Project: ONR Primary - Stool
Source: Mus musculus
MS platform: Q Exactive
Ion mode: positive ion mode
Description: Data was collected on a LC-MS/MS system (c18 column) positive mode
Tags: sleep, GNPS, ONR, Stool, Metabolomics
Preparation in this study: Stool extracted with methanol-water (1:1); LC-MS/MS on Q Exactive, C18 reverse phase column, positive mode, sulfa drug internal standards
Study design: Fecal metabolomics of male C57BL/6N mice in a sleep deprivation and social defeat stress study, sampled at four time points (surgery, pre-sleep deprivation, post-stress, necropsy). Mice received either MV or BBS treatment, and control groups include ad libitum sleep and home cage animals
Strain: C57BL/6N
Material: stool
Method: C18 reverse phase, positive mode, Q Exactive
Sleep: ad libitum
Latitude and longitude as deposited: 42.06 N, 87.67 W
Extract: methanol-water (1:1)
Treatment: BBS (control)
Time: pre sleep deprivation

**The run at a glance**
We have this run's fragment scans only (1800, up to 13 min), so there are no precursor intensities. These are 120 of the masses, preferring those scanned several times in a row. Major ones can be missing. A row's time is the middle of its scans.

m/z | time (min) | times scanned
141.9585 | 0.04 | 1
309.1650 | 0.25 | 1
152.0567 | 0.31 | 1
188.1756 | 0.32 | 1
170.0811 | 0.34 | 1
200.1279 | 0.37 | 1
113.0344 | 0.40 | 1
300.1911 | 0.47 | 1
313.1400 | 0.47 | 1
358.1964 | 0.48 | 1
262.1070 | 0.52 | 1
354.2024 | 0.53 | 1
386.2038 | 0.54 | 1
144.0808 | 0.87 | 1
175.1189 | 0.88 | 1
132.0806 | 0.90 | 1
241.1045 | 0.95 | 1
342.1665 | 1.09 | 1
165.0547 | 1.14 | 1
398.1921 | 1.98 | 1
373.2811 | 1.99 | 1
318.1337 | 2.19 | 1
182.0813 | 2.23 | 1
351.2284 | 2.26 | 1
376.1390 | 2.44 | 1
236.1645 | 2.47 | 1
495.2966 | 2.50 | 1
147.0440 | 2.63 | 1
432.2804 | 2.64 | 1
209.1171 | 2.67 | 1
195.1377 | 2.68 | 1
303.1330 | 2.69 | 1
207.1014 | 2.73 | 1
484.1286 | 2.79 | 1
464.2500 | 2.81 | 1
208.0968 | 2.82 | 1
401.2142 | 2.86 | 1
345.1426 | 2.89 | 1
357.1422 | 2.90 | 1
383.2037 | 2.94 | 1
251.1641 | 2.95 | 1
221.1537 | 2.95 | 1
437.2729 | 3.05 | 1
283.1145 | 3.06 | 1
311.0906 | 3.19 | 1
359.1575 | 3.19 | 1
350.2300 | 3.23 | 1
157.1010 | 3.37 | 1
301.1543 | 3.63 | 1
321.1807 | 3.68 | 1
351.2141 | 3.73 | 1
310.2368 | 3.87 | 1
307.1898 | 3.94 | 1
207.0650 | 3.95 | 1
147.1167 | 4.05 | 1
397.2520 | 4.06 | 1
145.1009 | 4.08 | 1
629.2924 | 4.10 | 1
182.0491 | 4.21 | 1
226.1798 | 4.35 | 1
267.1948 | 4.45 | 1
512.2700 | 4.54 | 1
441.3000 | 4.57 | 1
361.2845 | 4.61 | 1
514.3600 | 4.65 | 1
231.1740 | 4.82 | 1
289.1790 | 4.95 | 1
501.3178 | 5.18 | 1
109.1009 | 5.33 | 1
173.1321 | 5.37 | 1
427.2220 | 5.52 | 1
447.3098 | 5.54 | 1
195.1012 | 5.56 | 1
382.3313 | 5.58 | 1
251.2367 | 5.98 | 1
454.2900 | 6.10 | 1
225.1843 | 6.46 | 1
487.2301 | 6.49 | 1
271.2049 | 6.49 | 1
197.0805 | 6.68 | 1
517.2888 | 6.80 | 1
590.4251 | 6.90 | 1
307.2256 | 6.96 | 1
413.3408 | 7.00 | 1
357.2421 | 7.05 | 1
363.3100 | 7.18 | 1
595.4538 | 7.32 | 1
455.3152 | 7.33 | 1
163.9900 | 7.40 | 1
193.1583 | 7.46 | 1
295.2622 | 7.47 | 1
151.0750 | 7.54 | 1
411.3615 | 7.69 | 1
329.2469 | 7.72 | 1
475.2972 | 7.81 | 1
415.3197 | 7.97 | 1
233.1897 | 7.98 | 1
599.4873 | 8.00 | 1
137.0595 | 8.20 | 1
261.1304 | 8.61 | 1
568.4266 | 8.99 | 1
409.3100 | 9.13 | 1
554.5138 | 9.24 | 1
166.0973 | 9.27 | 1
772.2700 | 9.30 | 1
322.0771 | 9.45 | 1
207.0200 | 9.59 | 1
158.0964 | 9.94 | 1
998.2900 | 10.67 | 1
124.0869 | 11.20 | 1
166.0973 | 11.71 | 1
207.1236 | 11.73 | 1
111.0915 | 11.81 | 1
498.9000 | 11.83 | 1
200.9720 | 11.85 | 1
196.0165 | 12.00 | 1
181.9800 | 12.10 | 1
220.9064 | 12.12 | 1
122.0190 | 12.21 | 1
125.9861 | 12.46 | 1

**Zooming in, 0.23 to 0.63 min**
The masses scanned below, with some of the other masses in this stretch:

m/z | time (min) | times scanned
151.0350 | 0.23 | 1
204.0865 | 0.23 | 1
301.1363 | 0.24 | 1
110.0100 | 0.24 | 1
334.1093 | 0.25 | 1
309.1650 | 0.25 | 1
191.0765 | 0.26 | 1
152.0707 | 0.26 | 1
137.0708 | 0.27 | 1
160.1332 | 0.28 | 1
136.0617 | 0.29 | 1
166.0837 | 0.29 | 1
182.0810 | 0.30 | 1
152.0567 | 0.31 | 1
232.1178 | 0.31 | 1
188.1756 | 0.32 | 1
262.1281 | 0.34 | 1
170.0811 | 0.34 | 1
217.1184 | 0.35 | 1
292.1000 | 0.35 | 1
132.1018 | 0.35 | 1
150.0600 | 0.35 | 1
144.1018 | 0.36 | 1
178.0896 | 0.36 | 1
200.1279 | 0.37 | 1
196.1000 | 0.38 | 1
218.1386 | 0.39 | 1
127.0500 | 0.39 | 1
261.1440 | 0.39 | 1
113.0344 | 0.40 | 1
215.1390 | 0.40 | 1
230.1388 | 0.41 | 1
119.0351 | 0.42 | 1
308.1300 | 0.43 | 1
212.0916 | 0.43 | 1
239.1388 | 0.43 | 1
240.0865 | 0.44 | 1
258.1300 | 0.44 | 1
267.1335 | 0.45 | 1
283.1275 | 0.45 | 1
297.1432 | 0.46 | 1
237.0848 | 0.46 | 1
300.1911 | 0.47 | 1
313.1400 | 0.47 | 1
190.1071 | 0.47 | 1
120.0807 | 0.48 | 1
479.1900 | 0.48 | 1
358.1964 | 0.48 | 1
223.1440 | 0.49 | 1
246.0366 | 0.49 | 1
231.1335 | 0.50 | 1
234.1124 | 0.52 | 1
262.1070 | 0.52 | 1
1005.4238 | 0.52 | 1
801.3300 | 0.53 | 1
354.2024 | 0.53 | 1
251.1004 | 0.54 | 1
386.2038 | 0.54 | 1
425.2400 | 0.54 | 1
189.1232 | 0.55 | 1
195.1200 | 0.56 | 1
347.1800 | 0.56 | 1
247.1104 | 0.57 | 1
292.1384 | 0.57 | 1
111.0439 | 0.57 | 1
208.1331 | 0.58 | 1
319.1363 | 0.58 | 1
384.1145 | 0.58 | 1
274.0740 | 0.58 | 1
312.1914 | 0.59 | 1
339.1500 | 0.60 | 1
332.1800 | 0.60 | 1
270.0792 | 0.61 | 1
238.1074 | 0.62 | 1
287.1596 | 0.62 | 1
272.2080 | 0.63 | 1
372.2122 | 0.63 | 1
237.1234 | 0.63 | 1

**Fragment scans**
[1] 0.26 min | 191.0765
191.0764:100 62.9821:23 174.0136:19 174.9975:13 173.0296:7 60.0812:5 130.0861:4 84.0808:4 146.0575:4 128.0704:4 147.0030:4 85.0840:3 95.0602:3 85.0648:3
Unassigned.

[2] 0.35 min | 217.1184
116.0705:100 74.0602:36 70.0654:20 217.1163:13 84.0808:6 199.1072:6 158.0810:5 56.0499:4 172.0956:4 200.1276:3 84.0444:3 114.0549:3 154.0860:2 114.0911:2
Level 2: H-thr-pro-oh | C9H16N2O4 | [M+H]+ | C1(C(=O)O)CCCN1C(=O)C(N)C(C)O.
Fragment ions: 56.0499 C3H6N+ (loss of C6H11NO4) | 70.0654 C4H8N+ pyrrolinium (proline/pyrrolidine immonium) | 74.0602 C3H8NO+ (loss of C6H9NO3) | 84.0444 C4H6NO+ (loss of C5H11NO3) | 84.0808 C5H10N+ (loss of C4H7NO4) | 114.0549 C5H8NO2+ (loss of C4H9NO2) | 114.0911 C6H12NO+ (loss of C3H5NO3) | 116.0705 C5H10NO2+ (loss of C4H7NO2) | 154.0860 C8H12NO2+ (loss of CH5NO2) | 158.0810 C7H12NO3+ (loss of C2H5NO) | 199.1072 C9H15N2O3+ (loss of H2O) | 217.1163 precursor

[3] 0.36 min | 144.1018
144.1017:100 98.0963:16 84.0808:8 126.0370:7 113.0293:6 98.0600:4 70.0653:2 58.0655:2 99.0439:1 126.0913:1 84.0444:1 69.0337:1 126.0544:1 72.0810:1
Composition C7H14NO2+; not identified further. Confidence 0.99.
Fragment ions: 58.0655 C3H8N+ (loss of C4H6O2) | 69.0337 C4H5O+ (loss of C3H9NO) | 70.0653 C4H8N+ (loss of C3H6O2) | 72.0810 C4H10N+ (loss of C3H4O2) | 84.0444 C4H6NO+ (loss of C3H8O) | 84.0808 C5H10N+ (loss of C2H4O2) | 98.0600 C5H8NO+ (loss of C2H6O) | 98.0963 C6H12N+ (loss of CH2O2) | 99.0439 C5H7O2+ (loss of C2H7N) | 126.0913 C7H12NO+ (loss of H2O) | 144.1017 precursor

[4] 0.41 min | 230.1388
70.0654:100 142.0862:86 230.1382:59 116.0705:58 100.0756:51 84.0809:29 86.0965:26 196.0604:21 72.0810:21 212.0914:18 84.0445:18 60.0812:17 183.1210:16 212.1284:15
Composition C11H20NO4+; not identified further. Confidence 0.98. Class: Carboxylic acids and derivatives.
Fragment ions: 60.0812 C3H10N+ (loss of C8H10O4) | 70.0654 C4H8N+ (loss of C7H12O4) | 72.0810 C4H10N+ (loss of C7H10O4) | 84.0445 C4H6NO+ (loss of C7H14O3) | 84.0809 C5H10N+ (loss of C6H10O4) | 86.0965 C5H12N+ (loss of C6H8O4) | 100.0756 C5H10NO+ (loss of C6H10O3) | 116.0705 C5H10NO2+ (loss of C6H10O2) | 142.0862 C7H12NO2+ (loss of C4H8O2) | 212.1284 C11H18NO3+ (loss of H2O) | 230.1382 precursor

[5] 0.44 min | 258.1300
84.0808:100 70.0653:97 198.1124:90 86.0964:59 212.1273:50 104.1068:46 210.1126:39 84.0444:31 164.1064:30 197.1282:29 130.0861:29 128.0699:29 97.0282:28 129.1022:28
Low-mass fragments fit 130.0861 C6H12NO2+, 104.1068 C5H14NO+, 86.0964 C5H12N+, 84.0808 C5H10N+, 70.0653 C4H8N+. Commonly read as 104.1068 (choline), 86.0964 (leucine or isoleucine immonium), 84.0808 (lysine or pipecolate immonium), though other structures fit.

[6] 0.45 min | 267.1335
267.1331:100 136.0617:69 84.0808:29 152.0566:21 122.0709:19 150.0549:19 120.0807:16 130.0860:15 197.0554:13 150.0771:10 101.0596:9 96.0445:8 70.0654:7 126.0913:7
Ion C13H19N2O4+, likely [M+H]+ of C13H18N2O4; structure open. A better scan would help confirm this. Confidence 0.79.
Fragment ions: 70.0654 C4H8N+ (loss of C9H11NO4) | 84.0808 C5H10N+ (loss of C8H9NO4) | 96.0445 C5H6NO+ (loss of C8H13NO3) | 101.0596 C5H9O2+ (loss of C8H10N2O2) | 120.0807 C8H10N+ (loss of C5H9NO4) | 126.0913 C7H12NO+ (loss of C6H7NO3) | 130.0860 C6H12NO2+ (loss of C7H7NO2) | 150.0549 C8H8NO2+ (loss of C5H11NO2) | 197.0554 C8H9N2O4+ (loss of C5H10) | 267.1331 precursor

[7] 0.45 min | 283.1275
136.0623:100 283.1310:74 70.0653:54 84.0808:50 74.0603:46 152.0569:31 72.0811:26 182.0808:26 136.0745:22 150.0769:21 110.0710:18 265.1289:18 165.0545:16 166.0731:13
Candidate ion formulas, none certain: C13H19N2O5+ 0.51. If right, neutral C13H18N2O5, [M+H]+. Assuming C13H19N2O5+: assigned product ions: 182.0808 C9H12NO3+, 165.0545 C9H9O3+, 84.0808 C5H10N+, 74.0603 C3H8NO+, 72.0811 C4H10N+, 70.0653 C4H8N+.

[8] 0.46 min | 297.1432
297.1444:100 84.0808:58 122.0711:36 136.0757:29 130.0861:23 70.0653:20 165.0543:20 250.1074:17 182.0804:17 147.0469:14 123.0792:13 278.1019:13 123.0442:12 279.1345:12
Tentative composition C14H21N2O5+. A better scan would help confirm this. Confidence 0.73.
Fragment ions: 70.0653 C4H8N+ | 84.0808 C5H10N+ | 123.0442 C7H7O2+ (loss of C7H14N2O3) | 130.0861 C6H12NO2+ (loss of C8H9NO3) | 136.0757 C8H10NO+ (loss of C6H11NO4) | 165.0543 C9H9O3+ (loss of C5H12N2O2) | 182.0804 C9H12NO3+ (loss of C5H9NO2) | 250.1074 C13H16NO4+ (loss of CH5NO) | 279.1345 C14H19N2O4+ (loss of H2O) | 297.1444 precursor

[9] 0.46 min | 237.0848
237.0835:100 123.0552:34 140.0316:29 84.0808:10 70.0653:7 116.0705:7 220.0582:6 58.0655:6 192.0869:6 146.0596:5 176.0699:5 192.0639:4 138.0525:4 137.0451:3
Tentative composition C9H14N2NaO4+. Confidence 0.74.
Fragment ions: 58.0655 C3H8N+ (loss of C6H6NNaO4) | 70.0653 C4H8N+ (loss of C5H6NNaO4) | 84.0808 C5H10N+ (loss of C4H4NNaO4) | 116.0705 C5H10NO2+ (loss of C4H4NNaO2) | 123.0552 C6H7N2O+ (loss of C3H7NaO3) | 138.0525 C5H9NNaO2+ (loss of C4H5NO2) | 140.0316 C4H7NNaO3+ (loss of C5H7NO) | 146.0596 C9H8NO+ | 192.0639 C8H11NNaO3+ (loss of CH3NO) | 220.0582 C9H11NNaO4+ (loss of NH3) | 237.0835 precursor

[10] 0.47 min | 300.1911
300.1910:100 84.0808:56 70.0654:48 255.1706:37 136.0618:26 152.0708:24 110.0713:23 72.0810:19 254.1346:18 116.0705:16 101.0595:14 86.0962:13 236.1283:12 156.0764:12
Tentative composition C14H26N3O4+. Confidence 0.79.
Fragment ions: 70.0654 C4H8N+ | 72.0810 C4H10N+ | 84.0808 C5H10N+ | 86.0962 C5H12N+ | 101.0595 C5H9O2+ (loss of C9H17N3O2) | 110.0713 C5H8N3+ (loss of C9H18O4) | 116.0705 C5H10NO2+ (loss of C9H16N2O2) | 152.0708 C8H10NO2+ (loss of C6H16N2O2) | 156.0764 C6H10N3O2+ (loss of C8H16O2) | 236.1283 C13H18NO3+ | 255.1706 C13H23N2O3+ (loss of CH3NO) | 300.1910 precursor

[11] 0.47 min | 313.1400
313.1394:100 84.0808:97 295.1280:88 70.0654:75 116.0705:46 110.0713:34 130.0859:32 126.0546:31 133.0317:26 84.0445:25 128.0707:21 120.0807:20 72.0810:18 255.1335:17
Tentative composition C14H21N2O6+. Confidence 0.68.
Candidates for C14H20N2O6 [M+H]+, with the chance of each: O=C(O)CCC(=O)N1CCCC1C(=O)N1CCCC1C(=O)O (in silico) (0.12) | not listed (0.88)
Fragment ions: 70.0654 C4H8N+ | 72.0810 C4H10N+ | 84.0445 C4H6NO+ | 84.0808 C5H10N+ | 116.0705 C5H10NO2+ (loss of C9H11NO4) | 120.0807 C8H10N+ (loss of C6H11NO6) | 126.0546 C6H8NO2+ (loss of C8H13NO4) | 128.0707 C6H10NO2+ (loss of C8H11NO4) | 130.0859 C6H12NO2+ (loss of C8H9NO4) | 255.1335 C12H19N2O4+ (loss of C2H2O2) | 295.1280 C14H19N2O5+ (loss of H2O) | 313.1394 precursor

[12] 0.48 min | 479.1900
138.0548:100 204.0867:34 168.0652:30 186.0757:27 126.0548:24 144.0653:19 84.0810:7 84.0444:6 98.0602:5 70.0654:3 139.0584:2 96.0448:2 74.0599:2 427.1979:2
Low-mass fragments fit 144.0653 C6H10NO3+, 138.0548 C7H8NO2+, 126.0548 C6H8NO2+, 98.0602 C5H8NO+, 84.0810 C5H10N+, 84.0444 C4H6NO+.

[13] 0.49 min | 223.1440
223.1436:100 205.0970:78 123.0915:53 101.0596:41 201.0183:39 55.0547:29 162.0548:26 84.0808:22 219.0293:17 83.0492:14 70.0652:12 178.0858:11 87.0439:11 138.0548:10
Tentative composition C12H19N2O2+. Confidence 0.64.
Fragment ions: 55.0547 C4H7+ (loss of C8H12N2O2) | 70.0652 C4H8N+ (loss of C8H11NO2) | 83.0492 C5H7O+ (loss of C7H12N2O) | 84.0808 C5H10N+ (loss of C7H9NO2) | 87.0439 C4H7O2+ (loss of C8H12N2) | 101.0596 C5H9O2+ (loss of C7H10N2) | 123.0915 C7H11N2+ (loss of C5H8O2) | 138.0548 C7H8NO2+ (loss of C5H11N) | 178.0858 C10H12NO2+ (loss of C2H7N) | 223.1436 precursor

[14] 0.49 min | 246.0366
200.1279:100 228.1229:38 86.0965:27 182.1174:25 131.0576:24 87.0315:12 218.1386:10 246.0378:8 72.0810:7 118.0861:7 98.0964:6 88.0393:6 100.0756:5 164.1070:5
Low-mass fragments fit 88.0393 C3H6NO2+.

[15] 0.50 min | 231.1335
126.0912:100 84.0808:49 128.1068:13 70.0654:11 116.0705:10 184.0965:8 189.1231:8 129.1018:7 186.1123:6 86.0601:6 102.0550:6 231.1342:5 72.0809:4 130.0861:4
Likely N,N'-Diacetyl-lysine, CC(=O)NCCCCC(NC(C)=O)C(=O)O (C10H18N2O4, [M+H]+). Confidence 0.72.
Candidates for C10H18N2O4 [M+H]+, with the chance of each: N,N'-Diacetyl-lysine, CC(=O)NCCCCC(NC(C)=O)C(=O)O (0.72) | not listed (0.28)
Fragment ions: 70.0654 C4H8N+ (loss of C6H11NO4) | 72.0809 C4H10N+ (loss of C6H9NO4) | 84.0808 C5H10N+ (loss of C5H9NO4) | 86.0601 C4H8NO+ (loss of C6H11NO3) | 102.0550 C4H8NO2+ (loss of C6H11NO2) | 116.0705 C5H10NO2+ (loss of C5H9NO2) | 126.0912 C7H12NO+ (loss of C3H7NO3) | 128.1068 C7H14NO+ (loss of C3H5NO3) | 129.1018 C6H13N2O+ (loss of C4H6O3) | 130.0861 C6H12NO2+ (loss of C4H7NO2) | 184.0965 C9H14NO3+ (loss of CH5NO) | 186.1123 C9H16NO3+ (loss of CH3NO) | 189.1231 C8H17N2O3+ (loss of C2H2O) | 231.1342 precursor

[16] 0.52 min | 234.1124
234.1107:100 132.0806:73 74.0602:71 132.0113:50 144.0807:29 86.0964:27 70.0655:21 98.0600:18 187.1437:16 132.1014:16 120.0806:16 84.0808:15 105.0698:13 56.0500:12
Mass differences fit C5H7NO3 to 105.0698. Low-mass fragments fit 144.0807 C10H10N+, 132.0806 C9H10N+, 120.0806 C8H10N+, 105.0698 C8H9+, 98.0600 C5H8NO+, 86.0964 C5H12N+, 84.0808 C5H10N+, 74.0602 C3H8NO+, 70.0655 C4H8N+, 56.0500 C3H6N+. Commonly read as 120.0806 (phenylalanine immonium), 86.0964 (leucine or isoleucine immonium), 84.0808 (lysine or pipecolate immonium), though other structures fit.

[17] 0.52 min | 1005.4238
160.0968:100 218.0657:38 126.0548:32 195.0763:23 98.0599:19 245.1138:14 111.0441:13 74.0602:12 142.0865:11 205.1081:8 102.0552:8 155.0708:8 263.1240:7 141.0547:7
Low-mass fragments fit 160.0968 C7H14NO3+, 155.0708 C8H11O3+, 142.0865 C7H12NO2+, 141.0547 C7H9O3+, 126.0548 C6H8NO2+, 111.0441 C6H7O2+, 102.0552 C4H8NO2+, 98.0599 C5H8NO+, 74.0602 C3H8NO+.

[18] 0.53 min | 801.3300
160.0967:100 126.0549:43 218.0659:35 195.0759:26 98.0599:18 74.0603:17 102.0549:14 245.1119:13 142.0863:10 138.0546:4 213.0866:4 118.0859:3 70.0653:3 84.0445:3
Low-mass fragments fit 160.0967 C7H14NO3+, 142.0863 C7H12NO2+, 126.0549 C6H8NO2+, 102.0549 C4H8NO2+, 98.0599 C5H8NO+, 74.0603 C3H8NO+.

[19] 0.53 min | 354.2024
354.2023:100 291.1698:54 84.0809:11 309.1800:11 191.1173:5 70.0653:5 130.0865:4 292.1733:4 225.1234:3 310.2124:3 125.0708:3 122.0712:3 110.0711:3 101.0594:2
Tentative composition C17H28N3O5+. Confidence 0.64.
Fragment ions: 70.0653 C4H8N+ | 84.0809 C5H10N+ | 101.0594 C5H9O2+ | 110.0711 C5H8N3+ | 122.0712 C6H8N3+ | 125.0708 C6H9N2O+ | 130.0865 C6H12NO2+ | 191.1173 C11H15N2O+ (loss of C6H13NO4) | 225.1234 C11H17N2O3+ (loss of C6H11NO2) | 291.1698 C16H23N2O3+ (loss of CH5NO2) | 309.1800 C16H25N2O4+ (loss of CH3NO) | 310.2124 C16H28N3O3+ (loss of CO2) | 354.2023 precursor

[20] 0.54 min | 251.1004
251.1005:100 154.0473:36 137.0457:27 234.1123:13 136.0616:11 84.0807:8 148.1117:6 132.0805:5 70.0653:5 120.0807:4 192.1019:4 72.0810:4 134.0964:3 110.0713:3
Tentative composition C10H16N2NaO4+. Confidence 0.66.
Fragment ions: 70.0653 C4H8N+ (loss of C6H8NNaO4) | 72.0810 C4H10N+ (loss of C6H6NNaO4) | 84.0807 C5H10N+ (loss of C5H6NNaO4) | 120.0807 C8H10N+ (loss of C2H6NNaO4) | 132.0805 C9H10N+ | 134.0964 C9H12N+ (loss of CH4NNaO4) | 154.0473 C5H9NNaO3+ (loss of C5H7NO) | 251.1005 precursor

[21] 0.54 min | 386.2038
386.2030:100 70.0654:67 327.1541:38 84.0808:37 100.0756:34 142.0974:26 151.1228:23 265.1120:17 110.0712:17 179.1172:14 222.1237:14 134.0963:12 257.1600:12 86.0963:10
Low-mass fragments fit 151.1228 C9H15N2+, 142.0974 C6H12N3O+, 134.0963 C9H12N+, 110.0712 C5H8N3+, 100.0756 C5H10NO+, 86.0963 C5H12N+, 84.0808 C5H10N+, 70.0654 C4H8N+. Commonly read as 110.0712 (histidine immonium), 86.0963 (leucine or isoleucine immonium), 84.0808 (lysine or pipecolate immonium), though other structures fit.

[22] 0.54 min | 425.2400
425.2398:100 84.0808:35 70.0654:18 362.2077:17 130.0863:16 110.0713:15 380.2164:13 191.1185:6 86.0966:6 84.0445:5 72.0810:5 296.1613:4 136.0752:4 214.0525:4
Tentative composition C20H33N4O6+. Another ion of the same compound would help confirm this. Confidence 0.51.
Fragment ions: 70.0654 C4H8N+ | 72.0810 C4H10N+ | 84.0445 C4H6NO+ | 84.0808 C5H10N+ | 86.0966 C5H12N+ | 110.0713 C5H8N3+ | 130.0863 C6H12NO2+ | 136.0752 C8H10NO+ | 191.1185 C11H15N2O+ | 362.2077 C19H28N3O4+ (loss of CH5NO2) | 380.2164 C19H30N3O5+ (loss of CH3NO) | 425.2398 precursor

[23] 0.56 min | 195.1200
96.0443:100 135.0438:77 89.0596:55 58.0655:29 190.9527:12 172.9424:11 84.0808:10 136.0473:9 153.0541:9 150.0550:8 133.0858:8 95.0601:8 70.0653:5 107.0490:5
Tentative composition C11H16NO2+. What was isolated is the M+1 isotope of that ion. Confidence 0.62.

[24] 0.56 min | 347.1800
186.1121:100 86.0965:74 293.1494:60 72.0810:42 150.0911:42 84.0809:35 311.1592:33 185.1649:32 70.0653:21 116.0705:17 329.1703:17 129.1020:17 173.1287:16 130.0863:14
Ion C15H27N2O7+, likely [M+H]+ of C15H26N2O7; structure open. Confidence 0.75. Class: Carboxylic acids and derivatives.
Fragment ions: 70.0653 C4H8N+ | 72.0810 C4H10N+ | 84.0809 C5H10N+ | 86.0965 C5H12N+ | 116.0705 C5H10NO2+ | 129.1020 C6H13N2O+ | 130.0863 C6H12NO2+ | 150.0911 C9H12NO+ (loss of C6H15NO6) | 173.1287 C8H17N2O2+ (loss of C7H10O5) | 185.1649 C10H21N2O+ (loss of C5H6O6) | 186.1121 C9H16NO3+ (loss of C6H11NO4) | 293.1494 C15H21N2O4+ (loss of 3 H2O) | 311.1592 C15H23N2O5+ (loss of 2 H2O) | 329.1703 C15H25N2O6+ (loss of H2O)

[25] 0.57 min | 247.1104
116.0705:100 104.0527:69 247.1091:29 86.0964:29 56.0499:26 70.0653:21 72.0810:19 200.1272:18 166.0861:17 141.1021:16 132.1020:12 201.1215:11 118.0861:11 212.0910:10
Likely Methionylproline, CSCCC(N)C(=O)N1CCCC1C(=O)O or a close isomer (C10H18N2O3S, [M+H]+). Confidence 0.70. Class: Carboxylic acids and derivatives.
Fragment ions: 56.0499 C3H6N+ (loss of C7H13NO3S) | 70.0653 C4H8N+ (loss of C6H11NO3S) | 72.0810 C4H10N+ (loss of C6H9NO3S) | 86.0964 C5H12N+ (loss of C5H7NO3S) | 104.0527 C4H10NS+ (loss of C6H9NO3) | 116.0705 C5H10NO2+ (loss of C5H9NOS) | 118.0861 C5H12NO2+ (loss of C5H7NOS) | 132.1020 C6H14NO2+ (loss of C4H5NOS) | 141.1021 C7H13N2O+ (loss of C3H6O2S) | 166.0861 C9H12NO2+ | 200.1272 C10H18NO3+ (loss of HNS) | 247.1091 precursor

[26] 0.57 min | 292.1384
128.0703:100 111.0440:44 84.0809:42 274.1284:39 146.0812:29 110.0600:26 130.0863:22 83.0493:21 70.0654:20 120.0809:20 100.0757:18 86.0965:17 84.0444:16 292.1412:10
Ion C12H22NO7+; neutral C12H21NO7, RDBE 3; structure open.
Fragment ions: 70.0654 C4H8N+ | 83.0493 C5H7O+ | 84.0444 C4H6NO+ | 84.0809 C5H10N+ | 86.0965 C5H12N+ | 100.0757 C5H10NO+ (loss of C7H12O6) | 110.0600 C6H8NO+ (loss of C6H14O6) | 111.0440 C6H7O2+ (loss of C6H15NO5) | 120.0809 C8H10N+ | 128.0703 C6H10NO2+ (loss of C6H12O5) | 130.0863 C6H12NO2+ (loss of C6H10O5) | 146.0812 C6H12NO3+ (loss of C6H10O4) | 274.1284 C12H20NO6+ (loss of H2O) | 292.1412 precursor

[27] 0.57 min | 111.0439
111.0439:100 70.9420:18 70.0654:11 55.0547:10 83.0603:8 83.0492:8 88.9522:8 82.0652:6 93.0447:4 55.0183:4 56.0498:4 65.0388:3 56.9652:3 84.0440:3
Mass differences fit CO to 83.0492, CH2O2 to 65.0388. Low-mass fragments fit 83.0492 C5H7O+, 65.0388 C5H5+, 55.0547 C4H7+, 55.0183 C3H3O+.

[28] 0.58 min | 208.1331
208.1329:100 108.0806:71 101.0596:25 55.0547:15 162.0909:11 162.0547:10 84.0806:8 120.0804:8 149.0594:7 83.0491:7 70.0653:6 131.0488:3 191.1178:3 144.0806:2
Composition C12H18NO2+; not identified further. Confidence 1.00.
Fragment ions: 55.0547 C4H7+ (loss of C8H11NO2) | 70.0653 C4H8N+ (loss of C8H10O2) | 83.0491 C5H7O+ (loss of C7H11NO) | 84.0806 C5H10N+ (loss of C7H8O2) | 101.0596 C5H9O2+ (loss of C7H9N) | 108.0806 C7H10N+ (loss of C5H8O2) | 120.0804 C8H10N+ (loss of C4H8O2) | 131.0488 C9H7O+ | 149.0594 C9H9O2+ (loss of C3H9N) | 162.0909 C10H12NO+ (loss of C2H6O) | 208.1329 precursor

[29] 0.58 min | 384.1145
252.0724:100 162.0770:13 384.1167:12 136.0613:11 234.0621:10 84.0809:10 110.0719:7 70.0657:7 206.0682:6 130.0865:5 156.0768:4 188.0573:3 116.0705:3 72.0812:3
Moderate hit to S-N6-succinyladenosine, O=C(O)CC(Nc1ncnc2c1ncn2C1OC(CO)C(O)C1O)C(=O)O; C14H17N5O8 as [M+H]+. The formula is firmer than the structure.
Fragment ions: 162.0770 C7H8N5+ | 188.0573 C8H6N5O+ (loss of C6H12O7) | 234.0621 C9H8N5O3+ (loss of C5H10O5) | 252.0724 C9H10N5O4+ (loss of C5H8O4) | 384.1167 precursor

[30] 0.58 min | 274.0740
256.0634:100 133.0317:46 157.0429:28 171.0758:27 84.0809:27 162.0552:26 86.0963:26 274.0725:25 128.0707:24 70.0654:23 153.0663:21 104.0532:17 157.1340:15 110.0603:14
Ion C11H16NO5S+, likely [M+H]+ of C11H15NO5S; structure open. Confidence 0.92.
Candidates for C11H15NO5S [M+H]+, with the chance of each: CSCCC(NC(=O)c1ccc(CO)o1)C(=O)O (in silico) (0.16) | not listed (0.84)
Fragment ions: 70.0654 C4H8N+ | 84.0809 C5H10N+ (loss of C6H6O5S) | 86.0963 C5H12N+ (loss of C6H4O5S) | 104.0532 C4H10NS+ (loss of C7H6O5) | 110.0603 C6H8NO+ (loss of C5H8O4S) | 128.0707 C6H10NO2+ (loss of C5H6O3S) | 133.0317 C5H9O2S+ (loss of C6H7NO3) | 162.0552 C9H8NO2+ | 256.0634 C11H14NO4S+ (loss of H2O) | 274.0725 precursor

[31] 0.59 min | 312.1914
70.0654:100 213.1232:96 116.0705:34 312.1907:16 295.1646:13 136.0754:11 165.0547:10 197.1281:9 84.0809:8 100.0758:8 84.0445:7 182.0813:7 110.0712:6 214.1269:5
Ion C15H26N3O4+, likely [M+H]+ of C15H25N3O4; structure open. Confidence 0.97.
Candidates for C15H25N3O4 [M+H]+, with the chance of each: NCCCCC(=O)N1CCCC1C(=O)N1CCCC1C(=O)O (in silico) (0.16) | Val-pro-pro, CC(C)C(N)C(=O)N1CCCC1C(=O)N1CCCC1C(=O)O (0.08) | not listed (0.76)
Fragment ions: 70.0654 C4H8N+ | 84.0445 C4H6NO+ | 84.0809 C5H10N+ | 100.0758 C5H10NO+ | 110.0712 C5H8N3+ | 116.0705 C5H10NO2+ (loss of C10H16N2O2) | 136.0754 C8H10NO+ (loss of C7H16N2O3) | 165.0547 C9H9O3+ (loss of C6H17N3O) | 182.0813 C9H12NO3+ (loss of C6H14N2O) | 197.1281 C10H17N2O2+ (loss of C5H9NO2) | 213.1232 C10H17N2O3+ (loss of C5H9NO) | 295.1646 C15H23N2O4+ (loss of NH3) | 312.1907 precursor

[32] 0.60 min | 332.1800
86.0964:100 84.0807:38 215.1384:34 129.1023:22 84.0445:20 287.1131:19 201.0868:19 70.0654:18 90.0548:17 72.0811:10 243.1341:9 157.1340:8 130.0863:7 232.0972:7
Ion C14H26N3O6+, likely [M+H]+ of C14H25N3O6; structure open. Confidence 0.84.
Fragment ions: 70.0654 C4H8N+ | 72.0811 C4H10N+ | 84.0445 C4H6NO+ | 84.0807 C5H10N+ | 86.0964 C5H12N+ | 90.0548 C3H8NO2+ | 129.1023 C6H13N2O+ | 130.0863 C6H12NO2+ | 157.1340 C8H17N2O+ (loss of C6H9NO5) | 201.0868 C8H13N2O4+ (loss of C6H13NO2) | 215.1384 C10H19N2O3+ (loss of C4H7NO3) | 232.0972 C13H14NO3+ | 243.1341 C11H19N2O4+ (loss of C3H7NO2)

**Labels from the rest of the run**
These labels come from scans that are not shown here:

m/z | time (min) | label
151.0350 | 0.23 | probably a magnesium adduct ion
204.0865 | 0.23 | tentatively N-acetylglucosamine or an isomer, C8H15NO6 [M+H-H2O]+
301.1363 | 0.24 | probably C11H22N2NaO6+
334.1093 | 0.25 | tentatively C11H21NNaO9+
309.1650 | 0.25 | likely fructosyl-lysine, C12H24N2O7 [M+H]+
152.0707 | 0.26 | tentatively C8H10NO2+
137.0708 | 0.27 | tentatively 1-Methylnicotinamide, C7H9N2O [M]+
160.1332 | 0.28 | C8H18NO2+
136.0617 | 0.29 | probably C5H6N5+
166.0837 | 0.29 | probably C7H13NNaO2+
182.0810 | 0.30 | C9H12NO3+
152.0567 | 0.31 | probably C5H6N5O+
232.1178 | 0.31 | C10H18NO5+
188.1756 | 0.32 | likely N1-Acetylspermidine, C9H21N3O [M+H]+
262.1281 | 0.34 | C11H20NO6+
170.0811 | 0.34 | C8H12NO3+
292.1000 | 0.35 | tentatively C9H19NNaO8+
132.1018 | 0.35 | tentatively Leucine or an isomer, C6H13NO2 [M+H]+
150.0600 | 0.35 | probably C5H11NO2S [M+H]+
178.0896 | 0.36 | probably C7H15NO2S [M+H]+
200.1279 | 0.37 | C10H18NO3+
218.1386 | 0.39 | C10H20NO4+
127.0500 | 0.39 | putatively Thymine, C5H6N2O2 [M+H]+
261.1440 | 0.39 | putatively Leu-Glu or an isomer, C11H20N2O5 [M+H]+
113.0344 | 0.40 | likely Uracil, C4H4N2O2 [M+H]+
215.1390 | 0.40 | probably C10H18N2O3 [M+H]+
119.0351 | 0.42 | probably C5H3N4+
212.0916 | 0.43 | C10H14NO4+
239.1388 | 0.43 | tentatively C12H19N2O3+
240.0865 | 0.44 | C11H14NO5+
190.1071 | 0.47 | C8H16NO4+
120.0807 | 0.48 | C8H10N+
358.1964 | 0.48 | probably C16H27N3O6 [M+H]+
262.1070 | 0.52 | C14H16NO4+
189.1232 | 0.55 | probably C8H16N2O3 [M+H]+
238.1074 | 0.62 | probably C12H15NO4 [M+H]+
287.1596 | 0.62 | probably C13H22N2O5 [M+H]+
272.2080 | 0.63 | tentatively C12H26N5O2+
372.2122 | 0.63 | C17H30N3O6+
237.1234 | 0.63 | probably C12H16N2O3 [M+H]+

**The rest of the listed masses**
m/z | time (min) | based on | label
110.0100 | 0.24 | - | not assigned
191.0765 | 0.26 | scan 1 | not assigned
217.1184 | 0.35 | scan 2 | putatively H-thr-pro-oh, C9H16N2O4 [M+H]+
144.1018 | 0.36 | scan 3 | C7H14NO2+
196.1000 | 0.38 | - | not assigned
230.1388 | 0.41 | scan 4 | C11H20NO4+
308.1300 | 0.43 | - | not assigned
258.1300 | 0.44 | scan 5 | not assigned
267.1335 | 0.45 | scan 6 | probably C13H18N2O4 [M+H]+
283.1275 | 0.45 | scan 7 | not assigned
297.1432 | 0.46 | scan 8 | tentatively C14H21N2O5+
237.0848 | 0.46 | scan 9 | tentatively C9H14N2NaO4+
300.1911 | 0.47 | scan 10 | tentatively C14H26N3O4+
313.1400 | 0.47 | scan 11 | tentatively C14H21N2O6+
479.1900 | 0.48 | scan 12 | not assigned
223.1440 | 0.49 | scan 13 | tentatively C12H19N2O2+
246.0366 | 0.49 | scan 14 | not assigned
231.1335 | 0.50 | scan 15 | likely N,N'-Diacetyl-lysine, C10H18N2O4 [M+H]+
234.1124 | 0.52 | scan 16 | not assigned
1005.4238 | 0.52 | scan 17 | not assigned
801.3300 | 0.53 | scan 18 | not assigned
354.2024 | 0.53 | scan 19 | tentatively C17H28N3O5+
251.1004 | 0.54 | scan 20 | tentatively C10H16N2NaO4+
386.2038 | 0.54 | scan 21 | not assigned
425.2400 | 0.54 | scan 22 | tentatively C20H33N4O6+
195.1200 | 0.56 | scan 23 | perhaps an isotope peak of C11H16NO2+
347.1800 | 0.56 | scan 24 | probably C15H26N2O7 [M+H]+
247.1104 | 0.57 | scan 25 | likely Methionylproline or an isomer, C10H18N2O3S [M+H]+
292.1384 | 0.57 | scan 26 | C12H22NO7+
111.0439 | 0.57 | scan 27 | not assigned
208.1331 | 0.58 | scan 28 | C12H18NO2+
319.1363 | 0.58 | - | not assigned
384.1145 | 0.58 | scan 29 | tentatively S-N6-succinyladenosine or an isomer, C14H17N5O8 [M+H]+
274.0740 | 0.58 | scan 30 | probably C11H15NO5S [M+H]+
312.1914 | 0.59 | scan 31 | probably C15H25N3O4 [M+H]+
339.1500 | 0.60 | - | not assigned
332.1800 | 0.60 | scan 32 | probably C14H25N3O6 [M+H]+
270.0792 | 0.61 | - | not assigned